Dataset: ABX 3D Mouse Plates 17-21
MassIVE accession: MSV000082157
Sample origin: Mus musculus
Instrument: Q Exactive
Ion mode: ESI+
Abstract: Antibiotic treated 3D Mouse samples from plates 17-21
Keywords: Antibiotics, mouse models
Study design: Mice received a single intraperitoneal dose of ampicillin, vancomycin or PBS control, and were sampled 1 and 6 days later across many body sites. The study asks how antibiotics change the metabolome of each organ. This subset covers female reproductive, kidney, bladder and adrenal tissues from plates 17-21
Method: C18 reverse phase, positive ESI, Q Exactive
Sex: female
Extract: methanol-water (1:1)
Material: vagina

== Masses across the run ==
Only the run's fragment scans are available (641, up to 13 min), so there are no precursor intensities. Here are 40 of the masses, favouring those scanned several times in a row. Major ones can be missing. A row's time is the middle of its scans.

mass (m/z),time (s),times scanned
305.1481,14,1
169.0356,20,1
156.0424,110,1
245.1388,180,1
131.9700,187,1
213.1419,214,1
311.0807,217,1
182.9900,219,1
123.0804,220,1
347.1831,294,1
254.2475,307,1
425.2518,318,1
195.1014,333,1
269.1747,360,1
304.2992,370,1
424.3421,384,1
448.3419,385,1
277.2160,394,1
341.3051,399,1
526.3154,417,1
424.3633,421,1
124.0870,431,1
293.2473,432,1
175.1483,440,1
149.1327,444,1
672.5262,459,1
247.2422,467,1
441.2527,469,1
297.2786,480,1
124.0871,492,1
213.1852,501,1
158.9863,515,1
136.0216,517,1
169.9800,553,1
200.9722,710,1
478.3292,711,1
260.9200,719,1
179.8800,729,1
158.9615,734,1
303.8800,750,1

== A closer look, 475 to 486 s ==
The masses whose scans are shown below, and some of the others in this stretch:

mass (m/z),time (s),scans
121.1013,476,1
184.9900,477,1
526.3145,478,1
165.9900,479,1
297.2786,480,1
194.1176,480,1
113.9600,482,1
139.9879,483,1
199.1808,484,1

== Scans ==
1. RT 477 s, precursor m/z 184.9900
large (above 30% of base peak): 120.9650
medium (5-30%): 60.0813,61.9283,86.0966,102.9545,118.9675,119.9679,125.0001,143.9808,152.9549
Reads as inorganic or metal-containing ion. Confidence 0.80.

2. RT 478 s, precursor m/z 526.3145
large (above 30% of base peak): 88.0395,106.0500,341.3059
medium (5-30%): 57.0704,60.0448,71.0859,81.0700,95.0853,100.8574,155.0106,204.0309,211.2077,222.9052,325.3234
A weak lead: LPS 18:0, C24H48NO9P, [M+H]+. Confidence 0.66.
Peaks: m/z 57.0704 C4H9+; m/z 60.0448 C2H6NO+; m/z 71.0859 C5H11+; m/z 81.0700 C6H9+; m/z 88.0395 C3H6NO2+; m/z 95.0853 C7H11+; m/z 106.0500 C3H8NO3+; m/z 155.0106 C3H8O5P+; m/z 341.3059 C21H41O3+ (loss of C3H8NO6P)

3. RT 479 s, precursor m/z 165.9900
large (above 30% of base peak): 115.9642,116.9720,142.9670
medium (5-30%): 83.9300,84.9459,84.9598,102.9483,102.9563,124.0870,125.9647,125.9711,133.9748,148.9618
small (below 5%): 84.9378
Reads as inorganic or metal-containing ion. Confidence 0.80.

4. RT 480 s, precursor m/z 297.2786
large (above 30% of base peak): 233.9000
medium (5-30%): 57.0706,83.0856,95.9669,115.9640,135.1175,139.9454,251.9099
Best ion formula, uncertain: C19H37O2+. The call may need more than this one scan. Much of the strong signal is not assigned to this ion.

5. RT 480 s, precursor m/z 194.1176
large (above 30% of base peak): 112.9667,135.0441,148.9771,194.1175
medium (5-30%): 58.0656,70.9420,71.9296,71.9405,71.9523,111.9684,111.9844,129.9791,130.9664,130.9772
[M]+ of C11H16NO2; best candidate, uncertain: (4-carboxyphenyl)methyl-trimethylazanium, C[N+](C)(C)Cc1ccc(C(=O)O)cc1. Much of the strong signal is not assigned to this ion.

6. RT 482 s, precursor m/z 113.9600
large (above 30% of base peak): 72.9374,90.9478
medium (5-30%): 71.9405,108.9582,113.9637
Reads as inorganic or metal-containing ion. Confidence 0.80.

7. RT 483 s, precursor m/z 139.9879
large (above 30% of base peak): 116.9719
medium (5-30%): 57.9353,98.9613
Reads as inorganic or metal-containing ion. A better scan would help confirm this. Confidence 0.78.

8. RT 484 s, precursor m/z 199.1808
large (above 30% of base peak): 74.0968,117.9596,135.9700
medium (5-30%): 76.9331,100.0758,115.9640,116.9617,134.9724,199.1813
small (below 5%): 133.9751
Likely formula C11H22N2O ([M+H]+, ion C11H23N2O+). Much of the strong signal is not assigned to this ion.

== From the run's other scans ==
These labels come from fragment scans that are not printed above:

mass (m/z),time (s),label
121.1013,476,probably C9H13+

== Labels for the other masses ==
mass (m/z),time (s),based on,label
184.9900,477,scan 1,probably an inorganic or metal-containing ion
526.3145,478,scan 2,"tentatively LPS 18:0, C24H48NO9P [M+H]+"
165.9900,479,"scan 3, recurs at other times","probably an inorganic or metal-containing ion (perhaps background, or a peak's tail)"
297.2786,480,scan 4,tentatively C19H37O2+ (the spectrum may be mixed)
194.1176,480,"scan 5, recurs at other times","tentatively (4-carboxyphenyl)methyl-trimethylazanium, C11H16NO2 [M]+ (the spectrum may be mixed), usually a lab contaminant (perhaps background, or a peak's tail)"
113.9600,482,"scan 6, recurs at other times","probably an inorganic or metal-containing ion (perhaps background, or a peak's tail)"
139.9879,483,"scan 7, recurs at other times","probably an inorganic or metal-containing ion (perhaps background, or a peak's tail)"
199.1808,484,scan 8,probably C11H22N2O [M+H]+ (the spectrum may be mixed)